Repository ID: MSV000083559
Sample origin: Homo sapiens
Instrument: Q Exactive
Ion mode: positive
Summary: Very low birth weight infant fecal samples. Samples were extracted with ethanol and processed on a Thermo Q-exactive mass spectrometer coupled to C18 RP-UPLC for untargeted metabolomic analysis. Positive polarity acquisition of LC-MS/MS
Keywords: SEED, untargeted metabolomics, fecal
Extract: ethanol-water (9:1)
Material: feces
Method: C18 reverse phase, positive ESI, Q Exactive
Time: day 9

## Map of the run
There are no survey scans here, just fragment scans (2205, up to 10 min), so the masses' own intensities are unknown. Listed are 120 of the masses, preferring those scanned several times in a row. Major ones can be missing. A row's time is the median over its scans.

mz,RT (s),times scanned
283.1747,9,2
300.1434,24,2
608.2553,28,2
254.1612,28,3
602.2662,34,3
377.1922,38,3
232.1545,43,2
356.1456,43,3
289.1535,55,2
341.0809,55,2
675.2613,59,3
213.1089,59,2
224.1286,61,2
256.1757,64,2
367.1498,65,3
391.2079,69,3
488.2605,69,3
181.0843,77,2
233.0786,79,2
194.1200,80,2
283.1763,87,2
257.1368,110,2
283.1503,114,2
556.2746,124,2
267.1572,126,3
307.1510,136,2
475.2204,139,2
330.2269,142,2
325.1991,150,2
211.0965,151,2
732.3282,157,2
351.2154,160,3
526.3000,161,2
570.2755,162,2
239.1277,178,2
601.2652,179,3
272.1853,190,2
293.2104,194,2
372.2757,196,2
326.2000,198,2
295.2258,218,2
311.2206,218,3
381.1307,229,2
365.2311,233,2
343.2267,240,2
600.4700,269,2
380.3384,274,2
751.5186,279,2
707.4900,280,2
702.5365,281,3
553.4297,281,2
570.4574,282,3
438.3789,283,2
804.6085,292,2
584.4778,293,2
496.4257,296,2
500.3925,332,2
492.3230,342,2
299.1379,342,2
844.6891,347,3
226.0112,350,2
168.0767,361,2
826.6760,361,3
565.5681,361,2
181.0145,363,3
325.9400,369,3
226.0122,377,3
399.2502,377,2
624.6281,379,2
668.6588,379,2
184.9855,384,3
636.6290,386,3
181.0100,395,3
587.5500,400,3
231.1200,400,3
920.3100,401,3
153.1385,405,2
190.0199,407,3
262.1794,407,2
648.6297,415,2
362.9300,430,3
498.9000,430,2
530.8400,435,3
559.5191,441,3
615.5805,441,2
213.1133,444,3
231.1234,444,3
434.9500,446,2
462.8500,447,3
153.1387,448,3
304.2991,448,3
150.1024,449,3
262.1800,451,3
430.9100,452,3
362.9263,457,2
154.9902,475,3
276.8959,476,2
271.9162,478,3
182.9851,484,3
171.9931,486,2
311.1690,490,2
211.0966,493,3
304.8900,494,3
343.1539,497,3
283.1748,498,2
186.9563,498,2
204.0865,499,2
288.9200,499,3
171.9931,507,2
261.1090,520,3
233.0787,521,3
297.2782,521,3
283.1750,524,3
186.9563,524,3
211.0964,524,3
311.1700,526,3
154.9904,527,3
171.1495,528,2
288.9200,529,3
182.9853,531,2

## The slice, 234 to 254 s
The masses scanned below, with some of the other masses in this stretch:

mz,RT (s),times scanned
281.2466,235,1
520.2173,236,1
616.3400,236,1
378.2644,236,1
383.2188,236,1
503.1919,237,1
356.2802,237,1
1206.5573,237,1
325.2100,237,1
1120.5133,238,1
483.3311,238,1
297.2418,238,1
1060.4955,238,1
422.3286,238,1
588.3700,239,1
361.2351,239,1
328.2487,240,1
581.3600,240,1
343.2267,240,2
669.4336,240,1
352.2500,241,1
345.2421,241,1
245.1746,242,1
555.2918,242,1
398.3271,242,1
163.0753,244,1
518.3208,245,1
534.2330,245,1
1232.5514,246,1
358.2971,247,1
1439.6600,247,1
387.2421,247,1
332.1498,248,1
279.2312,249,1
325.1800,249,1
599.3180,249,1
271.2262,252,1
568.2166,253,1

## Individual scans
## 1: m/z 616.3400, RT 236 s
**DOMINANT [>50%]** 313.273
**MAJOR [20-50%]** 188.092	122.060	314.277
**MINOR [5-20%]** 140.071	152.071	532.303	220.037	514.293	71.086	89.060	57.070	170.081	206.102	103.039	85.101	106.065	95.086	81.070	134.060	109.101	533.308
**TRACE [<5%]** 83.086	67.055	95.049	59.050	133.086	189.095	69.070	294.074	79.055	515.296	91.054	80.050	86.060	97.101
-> Likely formula C27H54NO12P ([M+H]+, ion C27H55NO12P+).
Peak assignments: 532.303 = C26H47NO8P+; 514.293 = C26H45NO7P+; 313.273 = C19H37O3+; 220.037 = C7H11NO5P+; 206.102 = C8H16NO5+; 188.092 = C8H14NO4+; 170.081 = C8H12NO3+; 152.071 = C8H10NO2+; 140.071 = C7H10NO2+; 134.060 = C8H8NO+; 122.060 = C7H8NO+; 109.101 = C8H13+; 106.065 = C7H8N+; 103.039 = C4H7O3+; 95.086 = C7H11+; 95.049 = C6H7O+; 89.060 = C4H9O2+; 85.101 = C6H13+; 83.086 = C6H11+; 81.070 = C6H9+; 71.086 = C5H11+; 67.055 = C5H7+; 59.050 = C3H7O+; 57.070 = C4H9+
Candidates for C27H54NO12P [M+H]+, with the chance of each: CCCCCCCCCCCCCCCC(=O)OCC(O)COP(=O)(O)OCCNCC1(O)OCC(O)C(O)C1O, p=0.24; CCCCCCCCCCCCCCCC(=O)OC(CO)COP(=O)(O)OCCNCC1(O)OCC(O)C(O)C1O, p=0.09; something else, p=0.67

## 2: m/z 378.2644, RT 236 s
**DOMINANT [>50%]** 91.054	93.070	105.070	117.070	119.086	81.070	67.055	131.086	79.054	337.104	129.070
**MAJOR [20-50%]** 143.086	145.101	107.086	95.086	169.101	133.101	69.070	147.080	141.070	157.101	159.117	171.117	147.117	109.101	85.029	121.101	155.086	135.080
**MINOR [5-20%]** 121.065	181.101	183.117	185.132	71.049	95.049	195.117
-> The ion is C22H36NO4+.
Peak assignments: 195.117 = C15H15+; 185.132 = C14H17+; 183.117 = C14H15+; 181.101 = C14H13+; 171.117 = C13H15+; 169.101 = C13H13+; 159.117 = C12H15+; 157.101 = C12H13+; 155.086 = C12H11+; 147.117 = C11H15+; 147.080 = C10H11O+; 145.101 = C11H13+; 143.086 = C11H11+; 141.070 = C11H9+; 135.080 = C9H11O+; 133.101 = C10H13+; 131.086 = C10H11+; 129.070 = C10H9+; 121.101 = C9H13+; 121.065 = C8H9O+; 119.086 = C9H11+; 117.070 = C9H9+; 109.101 = C8H13+; 107.086 = C8H11+; 105.070 = C8H9+; 95.086 = C7H11+; 95.049 = C6H7O+; 93.070 = C7H9+; 91.054 = C7H7+; 85.029 = C4H5O2+; 81.070 = C6H9+; 79.054 = C6H7+; 71.049 = C4H7O+; 69.070 = C5H9+; 67.055 = C5H7+

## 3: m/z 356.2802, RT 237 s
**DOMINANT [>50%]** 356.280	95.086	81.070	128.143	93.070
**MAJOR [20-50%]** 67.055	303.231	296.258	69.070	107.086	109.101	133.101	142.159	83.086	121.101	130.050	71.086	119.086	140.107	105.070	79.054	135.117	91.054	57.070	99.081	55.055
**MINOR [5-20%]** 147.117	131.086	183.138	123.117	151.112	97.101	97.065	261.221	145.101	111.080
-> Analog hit: FA 20:3;O2 | [M+H]+ | delta +17.0265 | +H3N. 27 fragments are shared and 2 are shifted. Ion formula C20H38NO4+. The formula is firmer than the structure.
Peak assignments: 356.280 = C20H38NO4+ (precursor); 303.231 = C20H31O2+ loss of 2 H2O + NH3; 147.117 = C11H15+; 145.101 = C11H13+; 140.107 = C8H14NO+; 135.117 = C10H15+; 133.101 = C10H13+; 131.086 = C10H11+; 128.143 = C8H18N+; 123.117 = C9H15+; 121.101 = C9H13+; 119.086 = C9H11+; 111.080 = C7H11O+; 109.101 = C8H13+; 107.086 = C8H11+; 105.070 = C8H9+; 97.101 = C7H13+; 97.065 = C6H9O+; 95.086 = C7H11+; 93.070 = C7H9+; 91.054 = C7H7+; 83.086 = C6H11+; 81.070 = C6H9+; 79.054 = C6H7+; 71.086 = C5H11+; 69.070 = C5H9+; 67.055 = C5H7+; 57.070 = C4H9+; 55.055 = C4H7+

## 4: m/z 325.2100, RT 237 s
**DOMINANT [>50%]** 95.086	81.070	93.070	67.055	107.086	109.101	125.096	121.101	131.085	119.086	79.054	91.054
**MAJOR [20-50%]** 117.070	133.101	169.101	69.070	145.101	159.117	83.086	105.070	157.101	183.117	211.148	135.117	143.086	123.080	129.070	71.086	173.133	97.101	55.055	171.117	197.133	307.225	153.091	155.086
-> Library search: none. Formula: undetermined. Fragments with one fitting formula: 133.101 C10H13+, 121.101 C9H13+, 119.086 C9H11+, 117.070 C9H9+, 109.101 C8H13+, 107.086 C8H11+, 105.070 C8H9+, 97.101 C7H13+, 95.086 C7H11+, 93.070 C7H9+, 91.054 C7H7+, 83.086 C6H11+, 81.070 C6H9+, 79.054 C6H7+, 71.086 C5H11+, 69.070 C5H9+, 67.055 C5H7+, 55.055 C4H7+. Possible markers: 91.054 (benzyl or tropylium).

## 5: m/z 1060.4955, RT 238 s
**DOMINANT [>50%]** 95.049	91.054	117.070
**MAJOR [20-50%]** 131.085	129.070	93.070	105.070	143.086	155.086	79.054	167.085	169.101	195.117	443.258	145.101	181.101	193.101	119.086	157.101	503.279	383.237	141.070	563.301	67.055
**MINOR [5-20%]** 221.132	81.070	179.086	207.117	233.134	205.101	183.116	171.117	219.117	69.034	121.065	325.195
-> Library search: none. Formula: undetermined. Fragments with one fitting formula: 171.117 C13H15+, 169.101 C13H13+, 157.101 C12H13+, 155.086 C12H11+, 145.101 C11H13+, 143.086 C11H11+, 141.070 C11H9+, 131.085 C10H11+, 129.070 C10H9+, 119.086 C9H11+, 117.070 C9H9+, 105.070 C8H9+, 93.070 C7H9+, 91.054 C7H7+, 81.070 C6H9+, 79.054 C6H7+, 69.034 C4H5O+, 67.055 C5H7+. Possible markers: 91.054 (benzyl or tropylium).

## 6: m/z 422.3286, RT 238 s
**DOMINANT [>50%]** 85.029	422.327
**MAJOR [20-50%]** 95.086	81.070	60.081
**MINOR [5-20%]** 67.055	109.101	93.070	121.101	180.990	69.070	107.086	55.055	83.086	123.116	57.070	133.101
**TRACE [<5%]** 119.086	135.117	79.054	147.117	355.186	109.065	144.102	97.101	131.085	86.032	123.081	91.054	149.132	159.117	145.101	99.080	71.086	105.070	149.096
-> The ion is C25H44NO4+. Likely class: Fatty Acyls.
Peak assignments: 422.327 = C25H44NO4+ (precursor); 147.117 = C11H15+; 135.117 = C10H15+; 133.101 = C10H13+; 123.116 = C9H15+; 121.101 = C9H13+; 119.086 = C9H11+; 109.101 = C8H13+; 109.065 = C7H9O+; 107.086 = C8H11+; 95.086 = C7H11+; 93.070 = C7H9+; 85.029 = C4H5O2+; 83.086 = C6H11+; 81.070 = C6H9+; 79.054 = C6H7+; 69.070 = C5H9+; 67.055 = C5H7+; 60.081 = C3H10N+; 57.070 = C4H9+; 55.055 = C4H7+

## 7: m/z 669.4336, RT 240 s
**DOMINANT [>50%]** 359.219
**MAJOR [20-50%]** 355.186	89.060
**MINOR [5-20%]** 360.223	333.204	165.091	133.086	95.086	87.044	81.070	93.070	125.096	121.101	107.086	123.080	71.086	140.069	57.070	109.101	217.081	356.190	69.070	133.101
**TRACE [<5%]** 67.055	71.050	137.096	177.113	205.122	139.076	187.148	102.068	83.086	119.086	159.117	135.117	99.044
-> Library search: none. Formula: undetermined. Fragments with one fitting formula: 133.101 C10H13+, 121.101 C9H13+, 109.101 C8H13+, 107.086 C8H11+, 95.086 C7H11+, 93.070 C7H9+, 89.060 C4H9O2+, 87.044 C4H7O2+, 81.070 C6H9+, 71.086 C5H11+, 69.070 C5H9+, 57.070 C4H9+. Possible markers: 89.060 (polyethylene glycol unit).

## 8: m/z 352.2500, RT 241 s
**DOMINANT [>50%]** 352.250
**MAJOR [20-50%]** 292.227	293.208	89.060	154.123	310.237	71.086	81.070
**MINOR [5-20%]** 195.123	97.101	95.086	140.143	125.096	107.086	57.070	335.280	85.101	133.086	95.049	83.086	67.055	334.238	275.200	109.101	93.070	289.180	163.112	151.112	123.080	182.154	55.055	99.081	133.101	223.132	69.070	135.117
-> The ion is C20H34NO4+.
Peak assignments: 352.250 = C20H34NO4+ (precursor); 334.238 = C20H32NO3+ loss of H2O; 310.237 = C18H32NO3+ loss of C2H2O; 292.227 = C18H30NO2+ loss of C2H4O2; 289.180 = C18H25O3+; 275.200 = C18H27O2+ loss of C2H7NO2; 223.132 = C13H19O3+; 182.154 = C11H20NO+; 163.112 = C11H15O+; 154.123 = C9H16NO+; 151.112 = C10H15O+; 140.143 = C9H18N+; 135.117 = C10H15+; 133.101 = C10H13+; 125.096 = C8H13O+; 123.080 = C8H11O+; 109.101 = C8H13+; 107.086 = C8H11+; 99.081 = C6H11O+; 97.101 = C7H13+; 95.086 = C7H11+; 95.049 = C6H7O+; 93.070 = C7H9+; 85.101 = C6H13+; 83.086 = C6H11+; 81.070 = C6H9+; 71.086 = C5H11+; 69.070 = C5H9+; 67.055 = C5H7+; 57.070 = C4H9+; 55.055 = C4H7+

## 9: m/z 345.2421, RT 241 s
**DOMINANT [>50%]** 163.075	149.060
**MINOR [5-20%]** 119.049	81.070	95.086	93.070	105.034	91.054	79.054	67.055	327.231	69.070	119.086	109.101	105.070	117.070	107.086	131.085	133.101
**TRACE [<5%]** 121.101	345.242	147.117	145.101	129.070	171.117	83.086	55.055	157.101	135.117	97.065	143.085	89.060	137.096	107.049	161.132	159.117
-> Ion formula probably C22H33O3+. This ion alone may not settle the call.
Peak assignments: 345.242 = C22H33O3+ (precursor); 327.231 = C22H31O2+ loss of H2O; 163.075 = C10H11O2+; 149.060 = C9H9O2+; 147.117 = C11H15+; 145.101 = C11H13+; 133.101 = C10H13+; 131.085 = C10H11+; 121.101 = C9H13+; 119.086 = C9H11+; 119.049 = C8H7O+; 117.070 = C9H9+; 109.101 = C8H13+; 107.086 = C8H11+; 105.070 = C8H9+; 105.034 = C7H5O+; 95.086 = C7H11+; 93.070 = C7H9+; 91.054 = C7H7+; 81.070 = C6H9+; 79.054 = C6H7+; 69.070 = C5H9+; 67.055 = C5H7+

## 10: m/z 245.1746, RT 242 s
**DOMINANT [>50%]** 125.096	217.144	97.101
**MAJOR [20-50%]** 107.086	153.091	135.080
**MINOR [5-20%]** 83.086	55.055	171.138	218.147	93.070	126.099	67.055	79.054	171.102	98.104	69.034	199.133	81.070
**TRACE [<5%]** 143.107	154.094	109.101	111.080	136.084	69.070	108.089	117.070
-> [M+H]+ of Diethyl azelate (C13H24O4); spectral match. C(CCCCCCC(=O)OCC)C(=O)OCC.
Peak assignments: 217.144 = C11H21O4+ loss of C2H4; 199.133 = C11H19O3+ loss of C2H6O; 171.138 = C10H19O2+ (piece *CCCCCCCC(=O)OCC); 171.102 = C9H15O3+ loss of C4H10O; 143.107 = C8H15O2+ (piece *CCCCCC(=O)OCC); 125.096 = C8H13O+; 117.070 = C9H9+; 111.080 = C7H11O+; 109.101 = C8H13+; 107.086 = C8H11+; 97.101 = C7H13+; 93.070 = C7H9+; 83.086 = C6H11+; 81.070 = C6H9+

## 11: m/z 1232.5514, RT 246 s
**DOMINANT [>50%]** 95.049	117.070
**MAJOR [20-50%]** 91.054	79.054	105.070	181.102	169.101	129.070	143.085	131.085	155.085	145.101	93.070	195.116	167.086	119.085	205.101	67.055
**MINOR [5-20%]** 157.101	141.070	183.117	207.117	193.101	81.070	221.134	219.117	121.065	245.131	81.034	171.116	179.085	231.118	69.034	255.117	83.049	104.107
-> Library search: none. Formula: undetermined. Fragments with one fitting formula: 169.101 C13H13+, 157.101 C12H13+, 155.085 C12H11+, 145.101 C11H13+, 143.085 C11H11+, 141.070 C11H9+, 131.085 C10H11+, 129.070 C10H9+, 119.085 C9H11+, 117.070 C9H9+, 105.070 C8H9+, 104.107 C5H14NO+, 93.070 C7H9+, 91.054 C7H7+, 81.070 C6H9+, 79.054 C6H7+, 67.055 C5H7+. Possible markers: 91.054 (benzyl or tropylium).

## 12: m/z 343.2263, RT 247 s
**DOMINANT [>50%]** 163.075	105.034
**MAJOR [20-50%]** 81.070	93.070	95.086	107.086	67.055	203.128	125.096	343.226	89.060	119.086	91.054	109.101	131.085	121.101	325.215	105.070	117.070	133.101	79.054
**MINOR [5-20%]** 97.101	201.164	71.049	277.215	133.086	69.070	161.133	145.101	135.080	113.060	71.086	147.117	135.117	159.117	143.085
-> The ion is C22H31O3+.
Peak assignments: 343.226 = C22H31O3+ (precursor); 325.215 = C22H29O2+ loss of H2O; 277.215 = C18H29O2+ loss of C4H2O; 201.164 = C15H21+; 163.075 = C10H11O2+; 161.133 = C12H17+; 159.117 = C12H15+; 147.117 = C11H15+; 145.101 = C11H13+; 143.085 = C11H11+; 135.117 = C10H15+; 135.080 = C9H11O+; 133.101 = C10H13+; 131.085 = C10H11+; 125.096 = C8H13O+; 121.101 = C9H13+; 119.086 = C9H11+; 117.070 = C9H9+; 113.060 = C6H9O2+; 109.101 = C8H13+; 107.086 = C8H11+; 105.070 = C8H9+; 105.034 = C7H5O+; 97.101 = C7H13+; 95.086 = C7H11+; 93.070 = C7H9+; 91.054 = C7H7+; 81.070 = C6H9+; 79.054 = C6H7+; 71.086 = C5H11+; 71.049 = C4H7O+; 69.070 = C5H9+; 67.055 = C5H7+
Candidates, with the chance of each: Iloprost, CC#CCC(C)C(O)C=CC1C(O)CC2CC(=CCCCC(=O)O)CC21 as [M+H-H2O]+, p=0.17; CC12CCCC3(CC(OC(=O)c4ccccc4)C(C)(C)C3C(O)C1)C2 as [M+H]+, p=0.04; something else, p=0.79

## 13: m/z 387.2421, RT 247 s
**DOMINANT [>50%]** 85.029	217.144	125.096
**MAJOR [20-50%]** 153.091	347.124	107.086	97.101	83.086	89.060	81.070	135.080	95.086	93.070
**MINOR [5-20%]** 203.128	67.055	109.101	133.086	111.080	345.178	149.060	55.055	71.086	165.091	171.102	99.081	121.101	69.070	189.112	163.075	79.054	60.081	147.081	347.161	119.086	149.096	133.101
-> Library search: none. Formula: undetermined. Fragments with one fitting formula: 171.102 C9H15O3+, 133.101 C10H13+, 121.101 C9H13+, 119.086 C9H11+, 109.101 C8H13+, 107.086 C8H11+, 97.101 C7H13+, 95.086 C7H11+, 93.070 C7H9+, 89.060 C4H9O2+, 85.029 C4H5O2+, 83.086 C6H11+, 81.070 C6H9+, 79.054 C6H7+, 71.086 C5H11+, 69.070 C5H9+, 67.055 C5H7+, 60.081 C3H10N+, 55.055 C4H7+. Possible markers: 89.060 (polyethylene glycol unit), 85.029 (the acylcarnitine marker).

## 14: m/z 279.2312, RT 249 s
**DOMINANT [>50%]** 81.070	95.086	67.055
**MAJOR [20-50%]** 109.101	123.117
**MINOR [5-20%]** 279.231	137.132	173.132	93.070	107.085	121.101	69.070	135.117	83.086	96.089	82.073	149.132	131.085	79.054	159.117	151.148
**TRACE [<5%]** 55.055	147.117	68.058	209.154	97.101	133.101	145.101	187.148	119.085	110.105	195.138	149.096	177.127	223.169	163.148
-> The ion is C18H31O2+. Likely class: Fatty Acyls.
Peak assignments: 279.231 = C18H31O2+ (precursor); 151.148 = C11H19+; 149.132 = C11H17+; 137.132 = C10H17+; 135.117 = C10H15+; 131.085 = C10H11+; 123.117 = C9H15+; 121.101 = C9H13+; 109.101 = C8H13+; 107.085 = C8H11+; 95.086 = C7H11+; 93.070 = C7H9+; 83.086 = C6H11+; 81.070 = C6H9+; 79.054 = C6H7+; 69.070 = C5H9+; 67.055 = C5H7+; 55.055 = C4H7+

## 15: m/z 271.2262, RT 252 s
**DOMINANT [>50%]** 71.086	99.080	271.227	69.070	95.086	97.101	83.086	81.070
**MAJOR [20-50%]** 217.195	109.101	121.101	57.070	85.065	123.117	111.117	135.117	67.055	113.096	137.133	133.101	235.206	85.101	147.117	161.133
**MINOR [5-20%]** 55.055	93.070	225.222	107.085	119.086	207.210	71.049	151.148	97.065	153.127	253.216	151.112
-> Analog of FA 14:1; mass difference +44.0262, +C2H4O. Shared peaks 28, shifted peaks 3. Likely C16H30O3, observed as [M+H]+. The scaffold is a hypothesis.
Peak assignments: 271.227 = C16H31O3+ (precursor); 253.216 = C16H29O2+ loss of H2O; 235.206 = C16H27O+ loss of 2 H2O; 153.127 = C10H17O+; 137.133 = C10H17+; 135.117 = C10H15+; 123.117 = C9H15+; 121.101 = C9H13+; 113.096 = C7H13O+; 111.117 = C8H15+; 109.101 = C8H13+; 107.085 = C8H11+; 99.080 = C6H11O+; 97.101 = C7H13+; 97.065 = C6H9O+; 95.086 = C7H11+; 93.070 = C7H9+; 85.101 = C6H13+; 85.065 = C5H9O+; 83.086 = C6H11+; 81.070 = C6H9+; 71.086 = C5H11+; 71.049 = C4H7O+; 69.070 = C5H9+; 67.055 = C5H7+; 57.070 = C4H9+; 55.055 = C4H7+

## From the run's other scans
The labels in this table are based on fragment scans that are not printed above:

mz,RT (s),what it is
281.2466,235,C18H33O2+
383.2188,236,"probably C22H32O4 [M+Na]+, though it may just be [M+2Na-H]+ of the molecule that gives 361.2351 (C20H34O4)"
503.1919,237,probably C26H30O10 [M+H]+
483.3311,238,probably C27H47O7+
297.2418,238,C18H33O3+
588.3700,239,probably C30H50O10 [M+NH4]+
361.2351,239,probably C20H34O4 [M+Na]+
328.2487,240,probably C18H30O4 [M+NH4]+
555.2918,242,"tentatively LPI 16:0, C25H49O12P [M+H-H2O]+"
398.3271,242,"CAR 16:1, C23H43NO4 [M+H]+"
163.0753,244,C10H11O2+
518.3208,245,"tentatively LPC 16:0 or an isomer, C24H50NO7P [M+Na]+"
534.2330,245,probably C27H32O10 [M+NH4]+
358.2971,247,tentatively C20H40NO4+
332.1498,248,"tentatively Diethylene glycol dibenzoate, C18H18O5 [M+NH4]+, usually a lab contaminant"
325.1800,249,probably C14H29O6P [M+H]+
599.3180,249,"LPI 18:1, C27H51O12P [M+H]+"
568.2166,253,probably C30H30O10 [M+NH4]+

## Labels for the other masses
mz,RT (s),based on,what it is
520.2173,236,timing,probably [M+NH4]+ of the molecule that gives 503.1919 (C26H30O10)
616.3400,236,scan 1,probably C27H54NO12P [M+H]+
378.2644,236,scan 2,C22H36NO4+
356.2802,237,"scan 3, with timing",probably [M+NH4]+ of the molecule that gives 361.2351 (C20H34O4)
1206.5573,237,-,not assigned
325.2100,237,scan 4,not assigned
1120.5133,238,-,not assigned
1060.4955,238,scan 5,not assigned
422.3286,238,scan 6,C25H44NO4+
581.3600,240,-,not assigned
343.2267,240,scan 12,C22H31O3+
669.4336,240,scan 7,not assigned
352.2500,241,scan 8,C20H34NO4+
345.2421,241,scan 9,tentatively C22H33O3+
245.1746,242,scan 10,"putatively Diethyl azelate, C13H24O4 [M+H]+, usually a lab contaminant"
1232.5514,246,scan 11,not assigned
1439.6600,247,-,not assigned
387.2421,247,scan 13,not assigned
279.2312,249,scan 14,C18H31O2+
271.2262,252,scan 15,probably C16H30O3 [M+H]+

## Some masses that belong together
- At 237 s, 2 masses probably come from one molecule, C26H30O10: 503.1919 [M+H]+ and 520.2173 [M+NH4]+.
- At 239 s, 2 masses probably come from one molecule, C20H34O4: 361.2351 [M+Na]+ and 356.2802 [M+NH4]+.